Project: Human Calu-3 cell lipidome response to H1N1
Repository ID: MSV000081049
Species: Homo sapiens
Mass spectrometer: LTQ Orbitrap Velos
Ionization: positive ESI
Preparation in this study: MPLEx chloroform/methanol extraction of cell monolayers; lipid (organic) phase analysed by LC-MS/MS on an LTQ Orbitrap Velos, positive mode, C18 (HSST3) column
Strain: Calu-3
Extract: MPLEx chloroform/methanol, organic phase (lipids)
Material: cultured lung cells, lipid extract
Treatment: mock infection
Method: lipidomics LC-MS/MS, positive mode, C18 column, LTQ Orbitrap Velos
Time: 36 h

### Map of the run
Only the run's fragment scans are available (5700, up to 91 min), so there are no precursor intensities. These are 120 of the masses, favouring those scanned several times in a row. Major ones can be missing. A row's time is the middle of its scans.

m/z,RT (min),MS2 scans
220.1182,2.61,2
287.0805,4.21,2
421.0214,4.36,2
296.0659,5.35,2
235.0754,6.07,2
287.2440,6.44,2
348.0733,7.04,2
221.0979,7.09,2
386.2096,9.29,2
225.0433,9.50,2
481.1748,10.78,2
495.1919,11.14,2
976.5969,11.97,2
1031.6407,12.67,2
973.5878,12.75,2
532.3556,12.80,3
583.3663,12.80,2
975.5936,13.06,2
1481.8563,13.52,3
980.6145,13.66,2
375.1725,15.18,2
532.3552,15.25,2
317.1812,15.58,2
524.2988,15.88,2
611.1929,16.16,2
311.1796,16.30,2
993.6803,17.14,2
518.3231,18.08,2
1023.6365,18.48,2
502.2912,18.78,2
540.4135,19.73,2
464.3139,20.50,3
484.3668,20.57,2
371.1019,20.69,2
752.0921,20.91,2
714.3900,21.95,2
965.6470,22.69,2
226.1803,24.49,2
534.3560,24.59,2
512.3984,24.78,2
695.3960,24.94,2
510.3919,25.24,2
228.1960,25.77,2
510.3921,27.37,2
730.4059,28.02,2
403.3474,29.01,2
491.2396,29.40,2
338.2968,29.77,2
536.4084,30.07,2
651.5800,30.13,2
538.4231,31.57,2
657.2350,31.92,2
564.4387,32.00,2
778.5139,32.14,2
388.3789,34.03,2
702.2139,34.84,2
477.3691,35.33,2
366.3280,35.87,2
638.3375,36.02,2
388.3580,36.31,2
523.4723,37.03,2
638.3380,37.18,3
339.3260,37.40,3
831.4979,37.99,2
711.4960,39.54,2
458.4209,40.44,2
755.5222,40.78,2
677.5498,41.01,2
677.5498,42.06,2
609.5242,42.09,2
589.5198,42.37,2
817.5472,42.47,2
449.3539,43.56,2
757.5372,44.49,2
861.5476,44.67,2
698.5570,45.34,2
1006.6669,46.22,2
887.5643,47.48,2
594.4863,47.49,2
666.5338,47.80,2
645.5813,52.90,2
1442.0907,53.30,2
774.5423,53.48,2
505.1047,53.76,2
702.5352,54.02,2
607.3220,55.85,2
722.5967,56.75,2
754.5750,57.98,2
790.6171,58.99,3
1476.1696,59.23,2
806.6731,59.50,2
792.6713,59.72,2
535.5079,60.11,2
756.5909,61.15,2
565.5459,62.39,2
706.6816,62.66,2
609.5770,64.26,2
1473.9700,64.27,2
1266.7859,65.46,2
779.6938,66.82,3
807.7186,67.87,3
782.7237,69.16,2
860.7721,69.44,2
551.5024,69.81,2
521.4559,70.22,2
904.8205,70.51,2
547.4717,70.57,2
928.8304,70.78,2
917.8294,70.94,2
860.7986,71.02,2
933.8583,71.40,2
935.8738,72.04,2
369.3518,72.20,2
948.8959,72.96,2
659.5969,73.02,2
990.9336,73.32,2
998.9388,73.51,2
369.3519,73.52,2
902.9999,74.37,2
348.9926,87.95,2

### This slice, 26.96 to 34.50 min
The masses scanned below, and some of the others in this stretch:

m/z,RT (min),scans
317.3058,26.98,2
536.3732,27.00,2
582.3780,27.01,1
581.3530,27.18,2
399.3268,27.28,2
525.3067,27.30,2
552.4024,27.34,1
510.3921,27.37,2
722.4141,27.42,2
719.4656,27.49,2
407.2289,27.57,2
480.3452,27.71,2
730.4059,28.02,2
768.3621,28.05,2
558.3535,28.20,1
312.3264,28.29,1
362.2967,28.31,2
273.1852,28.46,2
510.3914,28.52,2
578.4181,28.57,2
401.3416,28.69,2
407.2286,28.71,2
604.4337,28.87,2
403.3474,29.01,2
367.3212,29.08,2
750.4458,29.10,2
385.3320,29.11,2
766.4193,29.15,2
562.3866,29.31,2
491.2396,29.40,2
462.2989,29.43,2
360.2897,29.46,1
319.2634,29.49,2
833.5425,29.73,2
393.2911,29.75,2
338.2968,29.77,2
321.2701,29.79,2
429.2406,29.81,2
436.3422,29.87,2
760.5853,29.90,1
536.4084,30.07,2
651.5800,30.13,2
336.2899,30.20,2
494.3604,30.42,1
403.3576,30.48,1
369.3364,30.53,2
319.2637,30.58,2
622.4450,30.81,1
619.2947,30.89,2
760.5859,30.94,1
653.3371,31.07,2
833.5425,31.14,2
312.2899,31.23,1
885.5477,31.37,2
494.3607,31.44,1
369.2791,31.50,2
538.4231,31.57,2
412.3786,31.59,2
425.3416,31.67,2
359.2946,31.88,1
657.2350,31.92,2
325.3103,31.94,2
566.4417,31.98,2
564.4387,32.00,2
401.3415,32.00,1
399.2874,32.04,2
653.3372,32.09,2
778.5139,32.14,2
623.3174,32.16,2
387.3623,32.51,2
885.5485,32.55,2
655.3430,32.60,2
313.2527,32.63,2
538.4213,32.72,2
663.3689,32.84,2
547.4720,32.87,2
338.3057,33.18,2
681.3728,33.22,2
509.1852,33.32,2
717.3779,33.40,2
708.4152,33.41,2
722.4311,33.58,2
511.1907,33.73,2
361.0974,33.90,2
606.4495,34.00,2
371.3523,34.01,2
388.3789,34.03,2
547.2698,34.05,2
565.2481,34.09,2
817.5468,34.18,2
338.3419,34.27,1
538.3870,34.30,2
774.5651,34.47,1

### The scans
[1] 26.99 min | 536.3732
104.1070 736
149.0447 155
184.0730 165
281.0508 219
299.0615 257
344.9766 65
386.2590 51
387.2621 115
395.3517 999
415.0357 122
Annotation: Formula only (level 4): ion C27H55NO7P+; adduct uncertain.

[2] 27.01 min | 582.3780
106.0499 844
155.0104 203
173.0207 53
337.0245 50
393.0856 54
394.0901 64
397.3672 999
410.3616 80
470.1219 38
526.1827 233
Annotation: Tentatively the lipid LPS 22:0 (C28H56NO9P, [M+H]+). Confidence 0.51.

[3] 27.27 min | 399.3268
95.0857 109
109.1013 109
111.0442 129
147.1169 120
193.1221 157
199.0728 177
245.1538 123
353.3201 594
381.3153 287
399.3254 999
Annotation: Best ion formula, uncertain: C27H43O2+. Confidence 0.76.

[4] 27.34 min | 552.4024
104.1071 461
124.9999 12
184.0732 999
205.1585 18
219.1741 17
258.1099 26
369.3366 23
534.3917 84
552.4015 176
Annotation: lysophosphatidylcholine; LPC 20:0; C28H58NO7P; [M+H]+.

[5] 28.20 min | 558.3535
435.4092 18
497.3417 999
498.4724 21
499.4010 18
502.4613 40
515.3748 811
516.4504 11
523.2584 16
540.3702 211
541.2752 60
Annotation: Ion formula C27H54NNaO7P+; adduct and structure open. Another ion of the same compound would help confirm this.

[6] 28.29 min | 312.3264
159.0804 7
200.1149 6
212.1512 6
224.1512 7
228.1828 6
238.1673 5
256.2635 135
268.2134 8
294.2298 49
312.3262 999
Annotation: Ion formula C20H42NO+; adduct and structure open. Confidence 0.92.
Ranked candidates for C20H41NO [M+H]+:
N-tert-butylhexadecanamide, CCCCCCCCCCCCCCCC(=O)NC(C)(C)C: 0.11
Palmitamide, N-isobutyl-, CCCCCCCCCCCCCCCC(=O)NCC(C)C: 0.04
something else: 0.85

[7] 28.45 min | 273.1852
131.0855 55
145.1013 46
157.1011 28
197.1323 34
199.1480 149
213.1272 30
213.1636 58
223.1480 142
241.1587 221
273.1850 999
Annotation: Assigned product ions: 241.1587 C17H21O+, 223.1480 C17H19+, 213.1636 C16H21+, 199.1480 C15H19+. Ion formula C18H25O2+; adduct and structure open. Confidence 0.96.

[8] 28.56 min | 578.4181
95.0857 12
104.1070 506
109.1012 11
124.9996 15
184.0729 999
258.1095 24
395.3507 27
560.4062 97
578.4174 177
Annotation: Fragments are those of a lysophosphatidylcholine. Mass fits LPC 22:1, C30H60NO7P, as [M+H]+.

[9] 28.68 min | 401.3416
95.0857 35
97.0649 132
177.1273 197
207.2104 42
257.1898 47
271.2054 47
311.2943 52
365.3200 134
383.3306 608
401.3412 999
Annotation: Fragment formulas: 383.3306 C27H43O+, 177.1273 C12H17O+. Formula C27H44O2, ion [M+H]+. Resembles 7-alpha-hydroxy-4-cholesten-3-one (CC(C)CCCC(C)C1CCC2C3C(O)CC4=CC(=O)CCC4(C)C3CCC12C) but not peak for peak; possibly an isomer. The spectrum does not separate it from 7alpha-Hydroxy-4-cholesten-3-one (CC(C)CCCC(C)C1CCC2C3C(O)C=C4CC(=O)CCC4(C)C3CCC12C).

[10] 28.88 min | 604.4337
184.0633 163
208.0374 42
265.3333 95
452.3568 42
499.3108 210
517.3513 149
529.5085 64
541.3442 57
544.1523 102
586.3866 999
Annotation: Ion formula C32H63NO7P+; adduct and structure open. This scan alone may not settle the call.

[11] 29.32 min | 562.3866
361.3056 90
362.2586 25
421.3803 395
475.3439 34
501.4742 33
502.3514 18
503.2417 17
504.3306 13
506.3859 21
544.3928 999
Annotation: Ion formula C29H57NO7P+; adduct and structure open. This scan alone may not settle the call. Some main peaks are unassigned, so the spectrum may be mixed.

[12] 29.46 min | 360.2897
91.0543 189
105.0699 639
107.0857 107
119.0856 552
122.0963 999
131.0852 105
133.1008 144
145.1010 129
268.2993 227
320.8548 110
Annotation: Peaks explained: 145.1010 C11H13+, 133.1008 C10H13+, 122.0963 C8H12N+, 119.0856 C9H11+, 105.0699 C8H9+, 91.0543 C7H7+. Ion formula C23H38NO2+; adduct and structure open. Confidence 0.99.

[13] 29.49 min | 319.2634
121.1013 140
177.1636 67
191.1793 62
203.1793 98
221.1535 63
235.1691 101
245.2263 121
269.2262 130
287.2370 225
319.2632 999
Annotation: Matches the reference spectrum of FA 20:4 methyl ester: C21H34O2, ion [M+H]+. Double-bond position and branching are not determined.

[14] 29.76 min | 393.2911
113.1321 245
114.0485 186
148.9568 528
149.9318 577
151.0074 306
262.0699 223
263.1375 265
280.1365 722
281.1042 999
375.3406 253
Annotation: Small ions: 113.1321 C8H17+.

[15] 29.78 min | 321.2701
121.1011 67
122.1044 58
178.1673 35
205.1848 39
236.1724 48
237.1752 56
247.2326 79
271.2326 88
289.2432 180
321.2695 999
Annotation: Mass differences fit CH4O to 289.2432. Small ions: 121.1011 C9H13+.

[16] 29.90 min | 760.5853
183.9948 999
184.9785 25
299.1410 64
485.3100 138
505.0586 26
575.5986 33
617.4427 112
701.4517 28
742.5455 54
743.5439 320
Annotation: Ion formula C42H83NO8P+; adduct and structure open. Confidence 0.95.

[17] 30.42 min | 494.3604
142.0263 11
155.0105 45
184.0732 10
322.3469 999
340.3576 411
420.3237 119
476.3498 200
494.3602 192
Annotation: Peaks explained: 476.3498 C25H51NO5P+, 420.3237 C22H47NO4P+, 340.3576 C22H46NO+, 322.3469 C22H44N+, 155.0105 C3H8O5P+. Lipid LPE O-20:1 (C25H52NO6P, [M+H]+); chains and positions are not fixed. Confidence 0.91.

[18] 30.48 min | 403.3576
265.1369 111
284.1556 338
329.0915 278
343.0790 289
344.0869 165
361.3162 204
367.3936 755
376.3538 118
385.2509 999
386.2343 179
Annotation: Best ion formula, uncertain: C27H47O2+. Some main peaks are unassigned, so the spectrum may be mixed.

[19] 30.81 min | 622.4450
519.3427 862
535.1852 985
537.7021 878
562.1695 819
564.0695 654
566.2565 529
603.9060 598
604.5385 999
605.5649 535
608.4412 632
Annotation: Best ion formula, uncertain: C32H65NO8P+.

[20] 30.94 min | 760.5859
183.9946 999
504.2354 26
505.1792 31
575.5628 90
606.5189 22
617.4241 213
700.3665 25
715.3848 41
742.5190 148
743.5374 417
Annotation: Ion formula C42H83NO8P+; adduct and structure open. Confidence 0.98. Class: Glycerophospholipids.

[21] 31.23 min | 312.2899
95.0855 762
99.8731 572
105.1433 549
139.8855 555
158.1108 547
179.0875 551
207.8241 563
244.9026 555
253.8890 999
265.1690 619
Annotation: Ion formula C19H38NO2+; adduct and structure open.

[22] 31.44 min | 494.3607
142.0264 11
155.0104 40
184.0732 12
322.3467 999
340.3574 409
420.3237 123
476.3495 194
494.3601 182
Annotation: Lipid LPE O-20:1 (C25H52NO6P, [M+H]+); chains and positions are not fixed. Confidence 0.91.

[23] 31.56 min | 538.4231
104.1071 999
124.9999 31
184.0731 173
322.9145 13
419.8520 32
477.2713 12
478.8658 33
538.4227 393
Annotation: Fragments: 184.0731 C5H15NO4P+, 104.1071 C5H14NO+. C28H61NO6P+; most likely C28H60NO6P as [M+H]+. No structure assigned. Confidence 0.98.

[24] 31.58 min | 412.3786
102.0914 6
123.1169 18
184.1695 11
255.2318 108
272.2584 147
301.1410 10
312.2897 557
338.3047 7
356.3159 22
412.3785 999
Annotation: Assigned product ions: 312.2897 C19H38NO2+, 272.2584 C16H34NO2+, 255.2318 C16H31O2+. C25H50NO3+; most likely C25H49NO3 as [M+H]+. No structure assigned. Confidence 0.89.
Ranked candidates for C25H49NO3 [M+H]+:
CCCCCCCCCCCCCC(=O)OCCN1C(C)(C)CC(O)CC1(C)C (in silico): 0.18
something else: 0.82

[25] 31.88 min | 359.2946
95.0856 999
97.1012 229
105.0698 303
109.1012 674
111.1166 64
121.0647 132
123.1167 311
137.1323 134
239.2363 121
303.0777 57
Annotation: Ion formula C24H39O2+; adduct and structure open. Confidence 0.99.

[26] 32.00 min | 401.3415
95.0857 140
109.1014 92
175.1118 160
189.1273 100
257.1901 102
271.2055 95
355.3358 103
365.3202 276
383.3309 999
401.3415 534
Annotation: Ion formula C27H45O2+; adduct and structure open. Confidence 0.99.

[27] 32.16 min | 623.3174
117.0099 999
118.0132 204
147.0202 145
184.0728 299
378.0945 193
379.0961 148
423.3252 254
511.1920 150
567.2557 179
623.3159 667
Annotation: Mass differences fit C4H8 to 567.2557.

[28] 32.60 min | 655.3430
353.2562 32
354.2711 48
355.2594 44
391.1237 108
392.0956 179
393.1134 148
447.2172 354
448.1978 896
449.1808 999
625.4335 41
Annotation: Formula candidates: C32H51N2O12+, score 0.09.

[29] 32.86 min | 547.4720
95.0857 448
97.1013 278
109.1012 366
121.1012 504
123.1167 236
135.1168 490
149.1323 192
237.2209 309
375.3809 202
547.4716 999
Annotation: Fragment formulas: 135.1168 C10H15+, 121.1012 C9H13+, 109.1012 C8H13+, 95.0857 C7H11+. C35H63O4+; most likely C35H64O5 as [M+H-H2O]+. No structure assigned. Confidence 0.90. Class: Glycerolipids.

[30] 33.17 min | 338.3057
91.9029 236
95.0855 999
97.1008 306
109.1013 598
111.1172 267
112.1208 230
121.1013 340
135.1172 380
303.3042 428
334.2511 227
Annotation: Ion formula C21H40NO2+; adduct and structure open. Confidence 0.99.

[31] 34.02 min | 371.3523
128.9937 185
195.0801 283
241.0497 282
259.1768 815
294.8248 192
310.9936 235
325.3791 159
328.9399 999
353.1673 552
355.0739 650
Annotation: Best ion formula, uncertain: C23H47O3+. Another ion of the same compound would help confirm this. Some main peaks are unassigned, so the spectrum may be mixed.

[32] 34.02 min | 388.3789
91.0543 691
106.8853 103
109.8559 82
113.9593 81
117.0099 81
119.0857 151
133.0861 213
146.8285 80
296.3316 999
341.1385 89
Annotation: Assigned product ions: 296.3316 C20H42N+, 91.0543 C7H7+. Best ion formula, uncertain: C23H50NO3+. Confidence 0.75.

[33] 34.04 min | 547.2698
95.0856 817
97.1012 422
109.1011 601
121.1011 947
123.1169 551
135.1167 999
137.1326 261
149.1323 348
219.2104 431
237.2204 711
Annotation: Small ions: 135.1167 C10H15+, 123.1169 C9H15+, 121.1011 C9H13+, 109.1011 C8H13+, 95.0856 C7H11+. Formula candidates: C33H39O7+, score 0.55.

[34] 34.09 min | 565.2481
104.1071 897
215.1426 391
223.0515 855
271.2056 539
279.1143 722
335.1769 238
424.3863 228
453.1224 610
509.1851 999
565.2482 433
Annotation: Mass differences fit C4H8 to 509.1851. Assigned ions: 509.1851 C25H35O7P2+, 453.1224 C21H27O7P2+, 279.1143 C15H20O3P+, 223.0515 C11H12O3P+. Best ion formula, uncertain: C29H43O7P2+. Confidence 0.58.

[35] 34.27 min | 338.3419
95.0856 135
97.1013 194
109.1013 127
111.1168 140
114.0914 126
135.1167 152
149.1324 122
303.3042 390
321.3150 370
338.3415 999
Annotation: C22H44NO+; most likely C22H43NO as [M+H]+. No structure assigned. Confidence 0.97.

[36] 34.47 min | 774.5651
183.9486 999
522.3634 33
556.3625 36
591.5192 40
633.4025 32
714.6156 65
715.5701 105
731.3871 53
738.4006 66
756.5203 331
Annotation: Best ion formula, uncertain: C42H81NO9P+. Some main peaks are unassigned, so the spectrum may be mixed.

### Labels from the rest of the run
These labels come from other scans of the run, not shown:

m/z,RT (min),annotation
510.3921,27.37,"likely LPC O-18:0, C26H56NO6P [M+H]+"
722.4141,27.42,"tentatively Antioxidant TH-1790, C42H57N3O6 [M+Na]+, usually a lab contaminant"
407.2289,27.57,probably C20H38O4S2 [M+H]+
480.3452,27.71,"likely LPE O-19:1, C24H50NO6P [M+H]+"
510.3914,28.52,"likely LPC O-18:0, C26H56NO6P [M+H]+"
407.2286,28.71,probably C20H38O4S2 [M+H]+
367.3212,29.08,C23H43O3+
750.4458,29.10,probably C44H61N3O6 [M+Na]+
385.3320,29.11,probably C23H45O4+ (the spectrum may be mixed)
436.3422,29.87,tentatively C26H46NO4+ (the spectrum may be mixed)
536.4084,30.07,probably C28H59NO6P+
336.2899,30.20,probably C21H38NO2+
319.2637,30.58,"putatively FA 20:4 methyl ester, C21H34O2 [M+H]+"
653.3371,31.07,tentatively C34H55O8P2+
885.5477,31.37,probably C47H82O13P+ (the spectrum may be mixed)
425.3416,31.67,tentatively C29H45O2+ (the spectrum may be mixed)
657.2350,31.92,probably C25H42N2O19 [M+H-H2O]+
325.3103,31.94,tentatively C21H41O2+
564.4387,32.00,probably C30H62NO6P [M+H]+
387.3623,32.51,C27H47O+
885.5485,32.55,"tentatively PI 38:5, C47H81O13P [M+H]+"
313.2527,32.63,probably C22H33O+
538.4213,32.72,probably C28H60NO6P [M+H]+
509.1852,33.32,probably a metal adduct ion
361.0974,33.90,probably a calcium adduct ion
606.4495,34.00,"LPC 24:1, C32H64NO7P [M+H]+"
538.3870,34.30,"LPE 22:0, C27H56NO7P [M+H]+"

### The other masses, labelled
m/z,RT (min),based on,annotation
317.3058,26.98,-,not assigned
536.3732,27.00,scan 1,C27H55NO7P+
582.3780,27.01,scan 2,"tentatively LPS 22:0, C28H56NO9P [M+H]+"
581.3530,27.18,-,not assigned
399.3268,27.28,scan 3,tentatively C27H43O2+
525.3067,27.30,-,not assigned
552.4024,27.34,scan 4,"LPC 20:0, C28H58NO7P [M+H]+"
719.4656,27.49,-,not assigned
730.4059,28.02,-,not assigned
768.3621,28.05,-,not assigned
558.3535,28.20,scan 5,probably C27H54NNaO7P+
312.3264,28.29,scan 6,C20H42NO+
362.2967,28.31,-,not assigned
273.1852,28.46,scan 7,C18H25O2+
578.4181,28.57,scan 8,"LPC 22:1, C30H60NO7P [M+H]+"
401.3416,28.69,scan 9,"tentatively 7-alpha-hydroxy-4-cholesten-3-one or an isomer, C27H44O2 [M+H]+"
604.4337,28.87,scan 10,probably C32H63NO7P+
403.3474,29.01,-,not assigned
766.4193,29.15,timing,probably [M+K]+ of the molecule that gives 750.4458 (C44H61N3O6)
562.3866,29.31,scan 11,probably C29H57NO7P+ (the spectrum may be mixed)
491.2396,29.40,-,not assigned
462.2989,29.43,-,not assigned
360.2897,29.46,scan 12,C23H38NO2+
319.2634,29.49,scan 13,"putatively FA 20:4 methyl ester, C21H34O2 [M+H]+"
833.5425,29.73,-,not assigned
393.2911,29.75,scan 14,not assigned
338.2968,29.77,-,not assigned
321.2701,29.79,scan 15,not assigned
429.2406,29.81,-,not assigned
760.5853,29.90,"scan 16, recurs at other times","C42H83NO8P+ (perhaps background, or a peak's tail)"
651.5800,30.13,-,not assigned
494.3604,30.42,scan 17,"LPE O-20:1, C25H52NO6P [M+H]+"
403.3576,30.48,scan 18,tentatively C27H47O2+ (the spectrum may be mixed)
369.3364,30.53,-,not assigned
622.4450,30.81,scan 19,tentatively C32H65NO8P+
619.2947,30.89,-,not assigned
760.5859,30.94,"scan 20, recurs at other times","C42H83NO8P+ (perhaps background, or a peak's tail)"
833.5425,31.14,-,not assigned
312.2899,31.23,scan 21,probably C19H38NO2+
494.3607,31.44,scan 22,"LPE O-20:1, C25H52NO6P [M+H]+"
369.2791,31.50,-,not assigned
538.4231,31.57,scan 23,probably C28H60NO6P [M+H]+
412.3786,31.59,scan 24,probably C25H49NO3 [M+H]+
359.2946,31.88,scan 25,C24H39O2+
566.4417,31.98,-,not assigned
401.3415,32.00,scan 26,C27H45O2+
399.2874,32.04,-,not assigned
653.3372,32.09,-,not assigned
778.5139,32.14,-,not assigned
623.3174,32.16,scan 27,not assigned
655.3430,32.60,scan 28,not assigned
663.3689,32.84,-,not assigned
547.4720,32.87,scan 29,probably C35H64O5 [M+H-H2O]+
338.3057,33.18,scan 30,C21H40NO2+
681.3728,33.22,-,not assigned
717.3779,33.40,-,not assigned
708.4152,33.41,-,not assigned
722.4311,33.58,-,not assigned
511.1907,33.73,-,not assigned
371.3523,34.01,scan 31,tentatively C23H47O3+ (the spectrum may be mixed)
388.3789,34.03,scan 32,tentatively C23H50NO3+
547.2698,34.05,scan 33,not assigned
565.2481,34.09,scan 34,tentatively C29H43O7P2+
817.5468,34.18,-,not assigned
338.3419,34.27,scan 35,probably C22H43NO [M+H]+
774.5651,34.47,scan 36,tentatively C42H81NO9P+ (the spectrum may be mixed)

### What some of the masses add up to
- At 29.10 min, 2 masses probably come from one molecule, C44H61N3O6: 750.4458 [M+Na]+ and 766.4193 [M+K]+.